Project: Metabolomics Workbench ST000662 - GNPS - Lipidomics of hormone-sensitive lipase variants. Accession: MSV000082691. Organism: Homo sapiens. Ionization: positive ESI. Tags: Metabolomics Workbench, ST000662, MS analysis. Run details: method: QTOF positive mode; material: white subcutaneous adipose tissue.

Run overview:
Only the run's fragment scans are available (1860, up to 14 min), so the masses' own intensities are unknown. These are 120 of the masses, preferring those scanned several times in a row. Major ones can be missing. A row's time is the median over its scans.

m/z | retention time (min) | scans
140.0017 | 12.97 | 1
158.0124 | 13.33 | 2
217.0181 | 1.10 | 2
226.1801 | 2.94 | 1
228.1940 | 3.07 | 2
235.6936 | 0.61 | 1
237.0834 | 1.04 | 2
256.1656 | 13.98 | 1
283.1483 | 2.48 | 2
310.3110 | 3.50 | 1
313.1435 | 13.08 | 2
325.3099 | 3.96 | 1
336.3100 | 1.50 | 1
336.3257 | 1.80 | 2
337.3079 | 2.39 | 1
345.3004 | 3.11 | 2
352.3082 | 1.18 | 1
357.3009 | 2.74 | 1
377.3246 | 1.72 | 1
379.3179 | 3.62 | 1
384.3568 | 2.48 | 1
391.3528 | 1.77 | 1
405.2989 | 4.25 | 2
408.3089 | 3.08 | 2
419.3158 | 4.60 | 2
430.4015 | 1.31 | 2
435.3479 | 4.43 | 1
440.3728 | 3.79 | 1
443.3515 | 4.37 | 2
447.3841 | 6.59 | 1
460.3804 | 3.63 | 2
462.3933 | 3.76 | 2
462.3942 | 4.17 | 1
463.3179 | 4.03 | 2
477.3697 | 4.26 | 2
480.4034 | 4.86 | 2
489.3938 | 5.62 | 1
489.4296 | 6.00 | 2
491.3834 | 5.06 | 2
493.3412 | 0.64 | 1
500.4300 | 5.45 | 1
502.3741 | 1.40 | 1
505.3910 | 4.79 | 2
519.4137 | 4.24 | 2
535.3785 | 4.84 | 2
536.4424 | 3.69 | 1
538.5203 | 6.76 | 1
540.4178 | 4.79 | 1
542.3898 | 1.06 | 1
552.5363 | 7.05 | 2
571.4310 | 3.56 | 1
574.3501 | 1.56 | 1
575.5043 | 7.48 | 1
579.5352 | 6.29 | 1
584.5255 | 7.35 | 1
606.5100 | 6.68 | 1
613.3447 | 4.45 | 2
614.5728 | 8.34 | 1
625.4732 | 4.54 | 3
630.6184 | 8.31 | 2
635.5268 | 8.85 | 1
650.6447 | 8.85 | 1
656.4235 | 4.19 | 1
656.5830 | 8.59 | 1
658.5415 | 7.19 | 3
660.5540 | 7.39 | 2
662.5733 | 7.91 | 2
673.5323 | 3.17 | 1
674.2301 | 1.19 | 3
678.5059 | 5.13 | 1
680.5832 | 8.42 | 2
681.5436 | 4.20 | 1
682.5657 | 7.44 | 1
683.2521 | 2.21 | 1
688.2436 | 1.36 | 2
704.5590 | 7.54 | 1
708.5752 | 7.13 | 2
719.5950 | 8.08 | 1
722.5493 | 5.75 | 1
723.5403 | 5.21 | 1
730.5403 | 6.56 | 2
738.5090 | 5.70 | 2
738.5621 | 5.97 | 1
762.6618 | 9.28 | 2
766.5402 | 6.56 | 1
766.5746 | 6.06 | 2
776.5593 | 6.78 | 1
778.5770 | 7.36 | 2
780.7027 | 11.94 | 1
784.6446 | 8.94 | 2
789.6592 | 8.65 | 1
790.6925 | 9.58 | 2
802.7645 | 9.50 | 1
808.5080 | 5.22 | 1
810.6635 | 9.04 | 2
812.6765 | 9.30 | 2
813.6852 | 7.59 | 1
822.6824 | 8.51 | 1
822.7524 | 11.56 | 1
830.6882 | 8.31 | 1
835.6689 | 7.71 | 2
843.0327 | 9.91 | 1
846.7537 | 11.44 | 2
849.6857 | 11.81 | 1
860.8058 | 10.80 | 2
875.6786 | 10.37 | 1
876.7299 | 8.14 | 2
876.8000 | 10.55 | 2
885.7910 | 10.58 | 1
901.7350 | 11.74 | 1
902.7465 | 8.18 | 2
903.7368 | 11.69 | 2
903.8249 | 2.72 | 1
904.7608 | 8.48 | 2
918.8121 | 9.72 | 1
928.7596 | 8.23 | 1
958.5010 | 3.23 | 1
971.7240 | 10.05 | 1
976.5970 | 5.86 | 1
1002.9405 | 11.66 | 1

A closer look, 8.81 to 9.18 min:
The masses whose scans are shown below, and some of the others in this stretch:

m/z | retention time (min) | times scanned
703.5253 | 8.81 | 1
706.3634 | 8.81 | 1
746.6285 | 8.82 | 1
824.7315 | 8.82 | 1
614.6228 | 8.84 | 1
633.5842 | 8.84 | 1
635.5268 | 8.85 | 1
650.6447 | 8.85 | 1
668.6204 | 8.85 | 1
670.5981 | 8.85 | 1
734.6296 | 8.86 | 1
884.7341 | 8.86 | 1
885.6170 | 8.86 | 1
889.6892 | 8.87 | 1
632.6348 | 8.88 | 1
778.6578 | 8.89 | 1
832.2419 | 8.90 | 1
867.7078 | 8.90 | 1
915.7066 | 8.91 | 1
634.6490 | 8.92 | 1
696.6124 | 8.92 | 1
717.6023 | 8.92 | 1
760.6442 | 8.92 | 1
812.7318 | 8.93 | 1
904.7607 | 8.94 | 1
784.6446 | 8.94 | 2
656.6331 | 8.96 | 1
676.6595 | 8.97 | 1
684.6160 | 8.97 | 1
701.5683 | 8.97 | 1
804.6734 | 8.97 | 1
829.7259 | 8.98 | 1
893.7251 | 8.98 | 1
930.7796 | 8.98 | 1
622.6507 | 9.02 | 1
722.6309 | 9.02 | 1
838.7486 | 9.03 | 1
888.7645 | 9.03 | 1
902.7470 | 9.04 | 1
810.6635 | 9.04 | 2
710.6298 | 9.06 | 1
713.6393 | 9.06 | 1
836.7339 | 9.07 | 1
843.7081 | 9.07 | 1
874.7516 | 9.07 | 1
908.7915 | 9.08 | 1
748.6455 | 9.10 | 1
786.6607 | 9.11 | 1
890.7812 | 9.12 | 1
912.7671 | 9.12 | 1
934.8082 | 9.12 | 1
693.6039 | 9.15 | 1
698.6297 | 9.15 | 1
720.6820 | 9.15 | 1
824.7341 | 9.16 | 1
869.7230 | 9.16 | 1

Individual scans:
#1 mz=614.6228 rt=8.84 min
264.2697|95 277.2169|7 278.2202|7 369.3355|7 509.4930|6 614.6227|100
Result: Ion formula probably C42H80NO+. This ion alone may not settle the call. Confidence 0.74.
Fragment ions:
264.2697: C18H34N+
614.6227: C42H80NO+ (precursor)

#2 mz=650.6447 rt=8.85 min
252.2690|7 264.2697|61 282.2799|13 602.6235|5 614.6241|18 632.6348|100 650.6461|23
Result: Lipid: Cer 18:1;O2/24:0 (C42H83NO3, [M+H]+). Double-bond positions are not determined.
Fragment ions:
252.2690: C17H34N+
264.2697: C18H34N+
282.2799: C18H36NO+
602.6235: C41H80NO+ (CH4O2 lost)
614.6241: C42H80NO+ (2 H2O lost)
632.6348: C42H82NO2+ (H2O lost)
650.6461: C42H84NO3+ (precursor)

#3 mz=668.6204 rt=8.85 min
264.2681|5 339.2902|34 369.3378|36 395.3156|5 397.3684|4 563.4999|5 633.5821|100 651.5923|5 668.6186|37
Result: Level 3: DG 18:1_20:0 | C41H78O5 | [M+NH4]+.
Fragment ions:
264.2681: C18H34N+
339.2902: C21H39O3+
369.3378: C23H45O3+
397.3684: C25H49O3+
633.5821: C41H77O4+ (H2O + NH3 lost)
651.5923: C41H79O5+ (NH3 lost)
668.6186: C41H82NO5+ (precursor)

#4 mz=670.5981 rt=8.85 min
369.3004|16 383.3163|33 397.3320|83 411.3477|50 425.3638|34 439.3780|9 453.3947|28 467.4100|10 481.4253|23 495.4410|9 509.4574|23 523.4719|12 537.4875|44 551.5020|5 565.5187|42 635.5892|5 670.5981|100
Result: [M+NH4]+ of TG 37:0, C40H76O6 (rule-based lipid annotation).
Fragment ions:
369.3004: C22H41O4+
383.3163: C23H43O4+
397.3320: C24H45O4+
411.3477: C25H47O4+
425.3638: C26H49O4+
439.3780: C27H51O4+
453.3947: C28H53O4+
467.4100: C29H55O4+
481.4253: C30H57O4+ (C10H23NO2 lost)
495.4410: C31H59O4+ (C9H21NO2 lost)
509.4574: C32H61O4+ (C8H19NO2 lost)
523.4719: C33H63O4+ (C7H17NO2 lost)
537.4875: C34H65O4+ (C6H15NO2 lost)
551.5020: C35H67O4+ (C5H13NO2 lost)
565.5187: C36H69O4+ (C4H11NO2 lost)
670.5981: C40H80NO6+ (precursor)

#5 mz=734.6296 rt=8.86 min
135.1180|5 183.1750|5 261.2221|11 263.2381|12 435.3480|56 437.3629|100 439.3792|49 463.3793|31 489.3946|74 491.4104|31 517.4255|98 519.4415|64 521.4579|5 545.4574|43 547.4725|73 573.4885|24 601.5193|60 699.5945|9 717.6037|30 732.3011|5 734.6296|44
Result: [M+NH4]+ of TG 42:3, C45H80O6 (rule-based lipid annotation). Sum composition; the individual chains are not resolved.
Fragment ions:
135.1180: C10H15+
183.1750: C12H23O+
261.2221: C18H29O+
263.2381: C18H31O+
435.3480: C27H47O4+
437.3629: C27H49O4+
439.3792: C27H51O4+
463.3793: C29H51O4+
489.3946: C31H53O4+
491.4104: C31H55O4+
517.4255: C33H57O4+
519.4415: C33H59O4+
521.4579: C33H61O4+
545.4574: C35H61O4+ (C10H23NO2 lost)
547.4725: C35H63O4+ (C10H21NO2 lost)
573.4885: C37H65O4+ (C8H19NO2 lost)
601.5193: C39H69O4+ (C6H15NO2 lost)
699.5945: C45H79O5+ (H2O + NH3 lost)
717.6037: C45H81O6+ (NH3 lost)
734.6296: C45H84NO6+ (precursor)

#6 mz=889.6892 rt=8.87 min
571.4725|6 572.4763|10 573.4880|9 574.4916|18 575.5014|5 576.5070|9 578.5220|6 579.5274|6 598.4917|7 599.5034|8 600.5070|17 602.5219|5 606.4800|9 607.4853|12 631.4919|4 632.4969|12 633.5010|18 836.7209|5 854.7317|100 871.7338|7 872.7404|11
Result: The ion is C55H94NaO7+. This ion alone may not settle the call.

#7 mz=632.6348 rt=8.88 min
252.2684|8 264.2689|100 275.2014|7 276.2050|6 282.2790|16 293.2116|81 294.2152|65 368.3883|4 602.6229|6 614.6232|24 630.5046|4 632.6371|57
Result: Appears at about the same time as scan 2, and the two masses fit one molecule, C42H83NO3, as [M+H]+ there and [M+H-H2O]+ here. The ion is then C42H82NO2+.

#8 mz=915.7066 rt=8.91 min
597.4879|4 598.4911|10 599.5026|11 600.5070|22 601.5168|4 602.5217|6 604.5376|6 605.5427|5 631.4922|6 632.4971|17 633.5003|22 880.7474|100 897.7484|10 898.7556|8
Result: The ion is C57H96NaO7+. This ion alone may not settle the call.

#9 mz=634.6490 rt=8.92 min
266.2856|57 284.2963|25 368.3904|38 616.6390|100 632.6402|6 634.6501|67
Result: The ion is C42H84NO2+. Confidence 1.00.
Fragment ions:
266.2856: C18H36N+
284.2963: C18H38NO+
368.3904: C24H50NO+
616.6390: C42H82NO+ (H2O lost)
634.6501: C42H84NO2+ (precursor)

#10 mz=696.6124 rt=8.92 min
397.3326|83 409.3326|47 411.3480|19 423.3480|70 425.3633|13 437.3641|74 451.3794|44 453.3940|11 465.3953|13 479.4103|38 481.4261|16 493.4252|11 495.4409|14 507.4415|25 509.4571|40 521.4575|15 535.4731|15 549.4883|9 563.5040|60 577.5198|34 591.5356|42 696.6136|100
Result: triacylglycerol; TG 39:1; C42H78O6; [M+NH4]+. Sum composition; the individual chains are not resolved.
Fragment ions:
397.3326: C24H45O4+
409.3326: C25H45O4+
411.3480: C25H47O4+
423.3480: C26H47O4+
425.3633: C26H49O4+
437.3641: C27H49O4+
451.3794: C28H51O4+
453.3940: C28H53O4+
465.3953: C29H53O4+
479.4103: C30H55O4+
481.4261: C30H57O4+
493.4252: C31H57O4+
495.4409: C31H59O4+
507.4415: C32H59O4+ (C10H23NO2 lost)
509.4571: C32H61O4+ (C10H21NO2 lost)
521.4575: C33H61O4+ (C9H21NO2 lost)
535.4731: C34H63O4+ (C8H19NO2 lost)
549.4883: C35H65O4+ (C7H17NO2 lost)
563.5040: C36H67O4+ (C6H15NO2 lost)
577.5198: C37H69O4+ (C5H13NO2 lost)
591.5356: C38H71O4+ (C4H11NO2 lost)
696.6136: C42H82NO6+ (precursor)

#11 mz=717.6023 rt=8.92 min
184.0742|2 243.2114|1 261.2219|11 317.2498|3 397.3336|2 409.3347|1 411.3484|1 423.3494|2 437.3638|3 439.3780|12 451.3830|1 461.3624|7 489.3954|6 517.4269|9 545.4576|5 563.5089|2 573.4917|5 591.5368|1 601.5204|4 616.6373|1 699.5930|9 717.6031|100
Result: Elutes with scan 5, and together they fit one molecule, C45H80O6, as [M+NH4]+ there and [M+H]+ here. That would make the ion C45H81O6+.
Fragment ions:
243.2114: C18H27+
261.2219: C18H29O+
317.2498: C21H33O2+
397.3336: C24H45O4+
409.3347: C25H45O4+
411.3484: C25H47O4+
423.3494: C26H47O4+
437.3638: C27H49O4+
439.3780: C27H51O4+
461.3624: C29H49O4+
489.3954: C31H53O4+
517.4269: C33H57O4+
545.4576: C35H61O4+ (C10H20O2 lost)
573.4917: C37H65O4+ (C8H16O2 lost)
591.5368: C38H71O4+ (C7H10O2 lost)
601.5204: C39H69O4+ (C6H12O2 lost)
699.5930: C45H79O5+ (H2O lost)
717.6031: C45H81O6+ (precursor)

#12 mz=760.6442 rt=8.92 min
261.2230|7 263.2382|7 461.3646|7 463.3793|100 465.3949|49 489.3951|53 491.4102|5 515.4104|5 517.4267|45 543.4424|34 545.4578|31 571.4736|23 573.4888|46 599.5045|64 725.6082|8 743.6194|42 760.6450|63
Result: triacylglycerol; TG 44:4; C47H82O6; [M+NH4]+.
Fragment ions:
261.2230: C18H29O+
263.2382: C18H31O+
461.3646: C29H49O4+
463.3793: C29H51O4+
465.3949: C29H53O4+
489.3951: C31H53O4+
491.4102: C31H55O4+
515.4104: C33H55O4+
517.4267: C33H57O4+
543.4424: C35H59O4+
545.4578: C35H61O4+
571.4736: C37H63O4+ (C10H23NO2 lost)
573.4888: C37H65O4+ (C10H21NO2 lost)
599.5045: C39H67O4+ (C8H19NO2 lost)
725.6082: C47H81O5+ (H2O + NH3 lost)
743.6194: C47H83O6+ (NH3 lost)
760.6450: C47H86NO6+ (precursor)

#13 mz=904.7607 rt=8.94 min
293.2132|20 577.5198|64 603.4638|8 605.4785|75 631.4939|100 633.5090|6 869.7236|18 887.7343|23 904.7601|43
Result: [M+NH4]+ of C55H98O8. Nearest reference: TG 52:4;O2; the fit is partial.
Fragment ions:
293.2132: C18H29O3+
577.5198: C37H69O4+
603.4638: C37H63O6+
605.4785: C37H65O6+
631.4939: C39H67O6+
887.7343: C55H99O8+ (NH3 lost)
904.7601: C55H102NO8+ (precursor)

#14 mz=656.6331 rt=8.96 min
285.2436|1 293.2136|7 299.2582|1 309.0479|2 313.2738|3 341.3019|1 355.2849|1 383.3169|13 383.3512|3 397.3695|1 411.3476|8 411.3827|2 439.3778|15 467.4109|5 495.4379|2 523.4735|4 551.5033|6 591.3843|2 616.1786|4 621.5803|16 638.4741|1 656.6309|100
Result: The ion is C42H83NNaO2+. This ion alone may not settle the call.

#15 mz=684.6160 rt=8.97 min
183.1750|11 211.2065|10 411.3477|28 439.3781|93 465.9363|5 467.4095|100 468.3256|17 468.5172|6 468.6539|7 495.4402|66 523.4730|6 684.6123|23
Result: Lipid: TG 38:0 (C41H78O6, [M+NH4]+). Only the total of carbons and double bonds is known.
Fragment ions:
183.1750: C12H23O+
211.2065: C14H27O+
411.3477: C25H47O4+
439.3781: C27H51O4+
467.4095: C29H55O4+
468.5172: C31H66NO+
495.4402: C31H59O4+ (C10H23NO2 lost)
523.4730: C33H63O4+ (C8H19NO2 lost)
684.6123: C41H82NO6+ (precursor)

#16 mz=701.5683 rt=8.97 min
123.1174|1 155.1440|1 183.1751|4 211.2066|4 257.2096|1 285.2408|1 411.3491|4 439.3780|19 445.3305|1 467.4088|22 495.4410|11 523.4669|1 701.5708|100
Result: Appears at about the same time as scan 10, and the two masses fit one molecule, C42H78O6, as [M+NH4]+ there and [M+Na]+ here. The ion is then C42H78NaO6+.
Fragment ions:
123.1174: C9H15+
155.1440: C10H19O+
183.1751: C12H23O+
211.2066: C14H27O+
411.3491: C25H47O4+
445.3305: C26H46NaO4+
701.5708: C42H78NaO6+ (precursor)

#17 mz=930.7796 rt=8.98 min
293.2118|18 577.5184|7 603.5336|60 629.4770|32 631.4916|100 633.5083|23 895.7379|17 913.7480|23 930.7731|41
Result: Ion formula probably C57H104NO8+.
Fragment ions:
293.2118: C18H29O3+
577.5184: C37H69O4+
603.5336: C39H71O4+
629.4770: C39H65O6+
631.4916: C39H67O6+
633.5083: C39H69O6+
895.7379: C57H99O7+ (H2O + NH3 lost)
913.7480: C57H101O8+ (NH3 lost)
930.7731: C57H104NO8+ (precursor)

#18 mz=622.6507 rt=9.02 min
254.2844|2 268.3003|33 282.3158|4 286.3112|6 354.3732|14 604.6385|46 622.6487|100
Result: C41H84NO2+; most likely C41H83NO2 as [M+H]+. No structure assigned. Confidence 0.99. Likely class: Fatty Acyls.
Fragment ions:
254.2844: C17H36N+
268.3003: C18H38N+
282.3158: C19H40N+
286.3112: C18H40NO+
354.3732: C23H48NO+
604.6385: C41H82NO+ (H2O lost)
622.6487: C41H84NO2+ (precursor)
Structure candidates for C41H83NO2 [M+H]+, most likely first:
CCCCCCCCCCCCCCCCCCCCCCC(=O)NC(C)C(O)CCCCCCCCCCCCCCC (in silico) 0.19
not listed 0.81

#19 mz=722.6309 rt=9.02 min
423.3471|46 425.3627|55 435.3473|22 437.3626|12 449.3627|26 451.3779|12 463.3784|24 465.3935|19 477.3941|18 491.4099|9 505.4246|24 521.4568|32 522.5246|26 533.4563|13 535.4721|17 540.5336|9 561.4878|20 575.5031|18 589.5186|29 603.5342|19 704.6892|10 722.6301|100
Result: Ion formula probably C44H84NO6+. Confidence 0.86. Likely class: Glycerolipids.
Fragment ions:
423.3471: C26H47O4+
425.3627: C26H49O4+
435.3473: C27H47O4+
437.3626: C27H49O4+
449.3627: C28H49O4+
451.3779: C28H51O4+
463.3784: C29H51O4+
465.3935: C29H53O4+
477.3941: C30H53O4+
491.4099: C31H55O4+
505.4246: C32H57O4+
521.4568: C33H61O4+
522.5246: C34H68NO2+
533.4563: C34H61O4+ (C10H23NO2 lost)
535.4721: C34H63O4+ (C10H21NO2 lost)
540.5336: C34H70NO3+ (C10H14O3 lost)
561.4878: C36H65O4+ (C8H19NO2 lost)
575.5031: C37H67O4+ (C7H17NO2 lost)
589.5186: C38H69O4+ (C6H15NO2 lost)
603.5342: C39H71O4+ (C5H13NO2 lost)
722.6301: C44H84NO6+ (precursor)

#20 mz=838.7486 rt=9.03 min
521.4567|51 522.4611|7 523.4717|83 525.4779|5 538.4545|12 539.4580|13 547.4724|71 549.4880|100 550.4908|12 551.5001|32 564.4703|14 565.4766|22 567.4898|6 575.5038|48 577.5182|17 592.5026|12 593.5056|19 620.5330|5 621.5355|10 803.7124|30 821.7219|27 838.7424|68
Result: Precursor loses NH3 to 821.7219, H2O + NH3 to 803.7124.

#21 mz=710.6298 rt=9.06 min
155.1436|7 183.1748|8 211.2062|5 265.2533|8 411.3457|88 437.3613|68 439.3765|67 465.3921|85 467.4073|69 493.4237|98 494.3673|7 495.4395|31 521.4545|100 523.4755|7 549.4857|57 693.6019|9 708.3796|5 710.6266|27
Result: Lipid: TG 40:1 (C43H80O6, [M+NH4]+).
Fragment ions:
155.1436: C10H19O+
183.1748: C12H23O+
211.2062: C14H27O+
265.2533: C18H33O+
411.3457: C25H47O4+
437.3613: C27H49O4+
493.4237: C31H57O4+
495.4395: C31H59O4+
523.4755: C33H63O4+ (C10H21NO2 lost)
693.6019: C43H81O6+ (NH3 lost)
710.6266: C43H84NO6+ (precursor)

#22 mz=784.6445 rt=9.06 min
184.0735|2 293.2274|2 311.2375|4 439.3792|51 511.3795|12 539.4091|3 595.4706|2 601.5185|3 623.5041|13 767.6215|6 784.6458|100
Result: [M+NH4]+ of TG 46:6, C49H82O6 (rule-based lipid annotation). Sum composition; the individual chains are not resolved.
Fragment ions:
293.2274: C22H29+
311.2375: C22H31O+
439.3792: C27H51O4+
511.3795: C33H51O4+
539.4091: C35H55O4+
595.4706: C39H63O4+ (C10H23NO2 lost)
601.5185: C39H69O4+ (C10H17NO2 lost)
623.5041: C41H67O4+ (C8H19NO2 lost)
767.6215: C49H83O6+ (NH3 lost)
784.6458: C49H86NO6+ (precursor)

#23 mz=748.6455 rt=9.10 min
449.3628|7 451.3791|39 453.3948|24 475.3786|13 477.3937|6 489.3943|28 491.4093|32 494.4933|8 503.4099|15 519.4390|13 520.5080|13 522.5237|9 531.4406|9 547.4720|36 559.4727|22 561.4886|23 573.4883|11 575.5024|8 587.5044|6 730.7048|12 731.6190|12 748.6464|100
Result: The ion is C46H86NO6+. Confidence 0.92. Likely class: Glycerolipids.
Fragment ions:
449.3628: C28H49O4+
451.3791: C28H51O4+
453.3948: C28H53O4+
475.3786: C30H51O4+
477.3937: C30H53O4+
489.3943: C31H53O4+
491.4093: C31H55O4+
494.4933: C32H64NO2+
503.4099: C32H55O4+
520.5080: C34H66NO2+
522.5237: C34H68NO2+
531.4406: C34H59O4+
547.4720: C35H63O4+
559.4727: C36H63O4+ (C10H23NO2 lost)
561.4886: C36H65O4+ (C10H21NO2 lost)
573.4883: C37H65O4+ (C9H21NO2 lost)
575.5024: C37H67O4+ (C9H19NO2 lost)
587.5044: C38H67O4+ (C8H19NO2 lost)
731.6190: C46H83O6+ (NH3 lost)
748.6464: C46H86NO6+ (precursor)

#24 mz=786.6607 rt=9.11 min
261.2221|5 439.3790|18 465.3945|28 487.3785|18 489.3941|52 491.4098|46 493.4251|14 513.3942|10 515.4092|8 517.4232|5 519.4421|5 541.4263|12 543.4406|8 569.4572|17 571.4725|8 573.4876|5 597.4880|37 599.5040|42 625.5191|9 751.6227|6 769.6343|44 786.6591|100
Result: triacylglycerol; TG 46:5; C49H84O6; [M+NH4]+.
Fragment ions:
261.2221: C18H29O+
439.3790: C27H51O4+
465.3945: C29H53O4+
487.3785: C31H51O4+
489.3941: C31H53O4+
491.4098: C31H55O4+
493.4251: C31H57O4+
513.3942: C33H53O4+
515.4092: C33H55O4+
519.4421: C33H59O4+
541.4263: C35H57O4+
543.4406: C35H59O4+
569.4572: C37H61O4+
571.4725: C37H63O4+
573.4876: C37H65O4+
597.4880: C39H65O4+ (C10H23NO2 lost)
599.5040: C39H67O4+ (C10H21NO2 lost)
625.5191: C41H69O4+ (C8H19NO2 lost)
751.6227: C49H83O5+ (H2O + NH3 lost)
769.6343: C49H85O6+ (NH3 lost)
786.6591: C49H88NO6+ (precursor)

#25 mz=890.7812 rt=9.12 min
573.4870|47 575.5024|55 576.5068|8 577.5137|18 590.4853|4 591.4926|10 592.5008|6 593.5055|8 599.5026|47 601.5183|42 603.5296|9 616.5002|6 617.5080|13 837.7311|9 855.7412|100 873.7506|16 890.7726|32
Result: C55H104NO7+; most likely C55H100O7 as [M+NH4]+. No structure assigned. Confidence 0.97. Likely class: Glycerolipids.
Fragment ions:
573.4870: C37H65O4+
575.5024: C37H67O4+
601.5183: C39H69O4+
837.7311: C55H97O5+ (2 H2O + NH3 lost)
855.7412: C55H99O6+ (H2O + NH3 lost)
890.7726: C55H104NO7+ (precursor)

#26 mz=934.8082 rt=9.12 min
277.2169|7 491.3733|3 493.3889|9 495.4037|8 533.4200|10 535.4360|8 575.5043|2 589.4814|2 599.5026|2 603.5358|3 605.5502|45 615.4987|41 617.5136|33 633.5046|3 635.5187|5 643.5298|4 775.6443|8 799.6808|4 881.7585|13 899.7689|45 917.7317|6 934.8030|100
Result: Ion formula probably C57H108NO8+.
Fragment ions:
277.2169: C18H29O2+
491.3733: C30H51O5+
493.3889: C30H53O5+
495.4037: C30H55O5+
533.4200: C33H57O5+
535.4360: C33H59O5+
575.5043: C37H67O4+
589.4814: C37H65O5+
603.5358: C39H71O4+
605.5502: C39H73O4+
617.5136: C39H69O5+
775.6443: C48H87O7+ (C9H21NO lost)
881.7585: C57H101O6+ (2 H2O + NH3 lost)
899.7689: C57H103O7+ (H2O + NH3 lost)
934.8030: C57H108NO8+ (precursor)

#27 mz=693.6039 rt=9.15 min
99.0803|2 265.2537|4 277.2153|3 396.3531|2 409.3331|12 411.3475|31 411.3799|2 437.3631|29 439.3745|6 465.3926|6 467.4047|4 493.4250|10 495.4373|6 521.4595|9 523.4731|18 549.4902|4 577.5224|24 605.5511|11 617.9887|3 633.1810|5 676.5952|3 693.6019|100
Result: C43H81O6+; most likely C43H80O6 as [M+H]+. No structure assigned. Confidence 0.94. Likely class: Glycerolipids.
Fragment ions:
99.0803: C6H11O+
265.2537: C18H33O+
277.2153: C18H29O2+
409.3331: C25H45O4+
411.3475: C25H47O4+
437.3631: C27H49O4+
465.3926: C29H53O4+
493.4250: C31H57O4+
521.4595: C33H61O4+ (C10H20O2 lost)
523.4731: C33H63O4+ (C10H18O2 lost)
549.4902: C35H65O4+ (C8H16O2 lost)
577.5224: C37H69O4+ (C6H12O2 lost)
605.5511: C39H73O4+ (C4H8O2 lost)
693.6019: C43H81O6+ (precursor)

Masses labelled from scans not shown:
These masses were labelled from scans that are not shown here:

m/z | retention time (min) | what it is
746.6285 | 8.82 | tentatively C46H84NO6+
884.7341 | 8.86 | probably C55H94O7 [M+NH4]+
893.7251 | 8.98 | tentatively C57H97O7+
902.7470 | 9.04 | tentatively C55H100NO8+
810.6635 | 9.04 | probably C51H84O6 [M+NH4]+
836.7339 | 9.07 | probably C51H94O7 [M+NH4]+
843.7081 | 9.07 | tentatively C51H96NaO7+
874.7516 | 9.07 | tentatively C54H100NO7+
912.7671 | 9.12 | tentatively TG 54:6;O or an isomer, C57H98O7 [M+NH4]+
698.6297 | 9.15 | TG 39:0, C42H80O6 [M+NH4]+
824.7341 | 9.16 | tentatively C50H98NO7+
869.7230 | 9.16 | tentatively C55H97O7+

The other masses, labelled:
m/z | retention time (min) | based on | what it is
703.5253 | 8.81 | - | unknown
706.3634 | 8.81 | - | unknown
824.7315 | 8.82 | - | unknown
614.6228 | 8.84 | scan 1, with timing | probably [M+H-2H2O]+ of the molecule that gives 650.6447 (Cer 18:1;O2/24:0)
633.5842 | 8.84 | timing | probably [M+H-H2O]+ of the molecule that gives 668.6204 (DG 18:1_20:0)
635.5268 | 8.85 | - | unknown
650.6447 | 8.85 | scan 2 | Cer 18:1;O2/24:0, C42H83NO3 [M+H]+
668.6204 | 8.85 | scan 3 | DG 18:1_20:0, C41H78O5 [M+NH4]+
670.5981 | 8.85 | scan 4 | TG 37:0, C40H76O6 [M+NH4]+
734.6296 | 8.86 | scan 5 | TG 42:3, C45H80O6 [M+NH4]+
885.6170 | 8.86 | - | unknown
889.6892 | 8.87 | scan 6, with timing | probably [M+Na]+ of the molecule that gives 884.7341 (C55H94O7)
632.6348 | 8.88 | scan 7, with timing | probably [M+H-H2O]+ of the molecule that gives 650.6447 (Cer 18:1;O2/24:0)
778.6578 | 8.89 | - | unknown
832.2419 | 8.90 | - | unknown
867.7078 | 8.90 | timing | probably [M+H]+ of the molecule that gives 884.7341 (C55H94O7)
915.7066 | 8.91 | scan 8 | probably C57H96NaO7+
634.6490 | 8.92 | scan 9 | C42H84NO2+
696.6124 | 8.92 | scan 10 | TG 39:1, C42H78O6 [M+NH4]+
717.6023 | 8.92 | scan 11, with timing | probably [M+H]+ of the molecule that gives 734.6296 (TG 42:3)
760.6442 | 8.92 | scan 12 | TG 44:4, C47H82O6 [M+NH4]+
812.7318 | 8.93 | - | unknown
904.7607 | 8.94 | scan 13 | tentatively TG 52:4;O2 or an isomer, C55H98O8 [M+NH4]+
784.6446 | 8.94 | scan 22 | TG 46:6, C49H82O6 [M+NH4]+
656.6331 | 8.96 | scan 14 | probably C42H83NNaO2+
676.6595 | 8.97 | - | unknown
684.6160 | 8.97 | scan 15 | TG 38:0, C41H78O6 [M+NH4]+
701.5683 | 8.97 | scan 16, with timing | probably [M+Na]+ of the molecule that gives 696.6124 (TG 39:1)
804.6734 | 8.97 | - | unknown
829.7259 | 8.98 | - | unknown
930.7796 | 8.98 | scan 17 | tentatively C57H104NO8+
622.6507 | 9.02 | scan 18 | probably C41H83NO2 [M+H]+
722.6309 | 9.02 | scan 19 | tentatively C44H84NO6+
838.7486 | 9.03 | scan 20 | unknown
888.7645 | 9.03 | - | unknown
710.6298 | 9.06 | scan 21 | TG 40:1, C43H80O6 [M+NH4]+
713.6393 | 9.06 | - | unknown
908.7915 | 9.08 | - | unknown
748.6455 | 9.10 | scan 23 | C46H86NO6+
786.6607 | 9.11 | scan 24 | TG 46:5, C49H84O6 [M+NH4]+
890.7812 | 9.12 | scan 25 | probably C55H100O7 [M+NH4]+
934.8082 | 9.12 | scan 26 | tentatively C57H108NO8+
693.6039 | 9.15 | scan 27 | probably C43H80O6 [M+H]+
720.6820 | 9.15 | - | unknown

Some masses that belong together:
- At 8.85 min, 3 masses probably come from one molecule, Cer 18:1;O2/24:0 (C42H83NO3): 650.6447 [M+H]+, 632.6348 [M+H-H2O]+ and 614.6228 [M+H-2H2O]+.
- At 8.85 min, 2 masses probably come from one molecule, DG 18:1_20:0 (C41H78O5): 668.6204 [M+NH4]+ and 633.5842 [M+H-H2O]+.
- At 8.86 min, 2 masses probably come from one molecule, TG 42:3 (C45H80O6): 734.6296 [M+NH4]+ and 717.6023 [M+H]+.
- At 8.86 min, 3 masses probably come from one molecule, C55H94O7: 884.7341 [M+NH4]+, 867.7078 [M+H]+ and 889.6892 [M+Na]+.
- At 8.92 min, 2 masses probably come from one molecule, TG 39:1 (C42H78O6): 696.6124 [M+NH4]+ and 701.5683 [M+Na]+.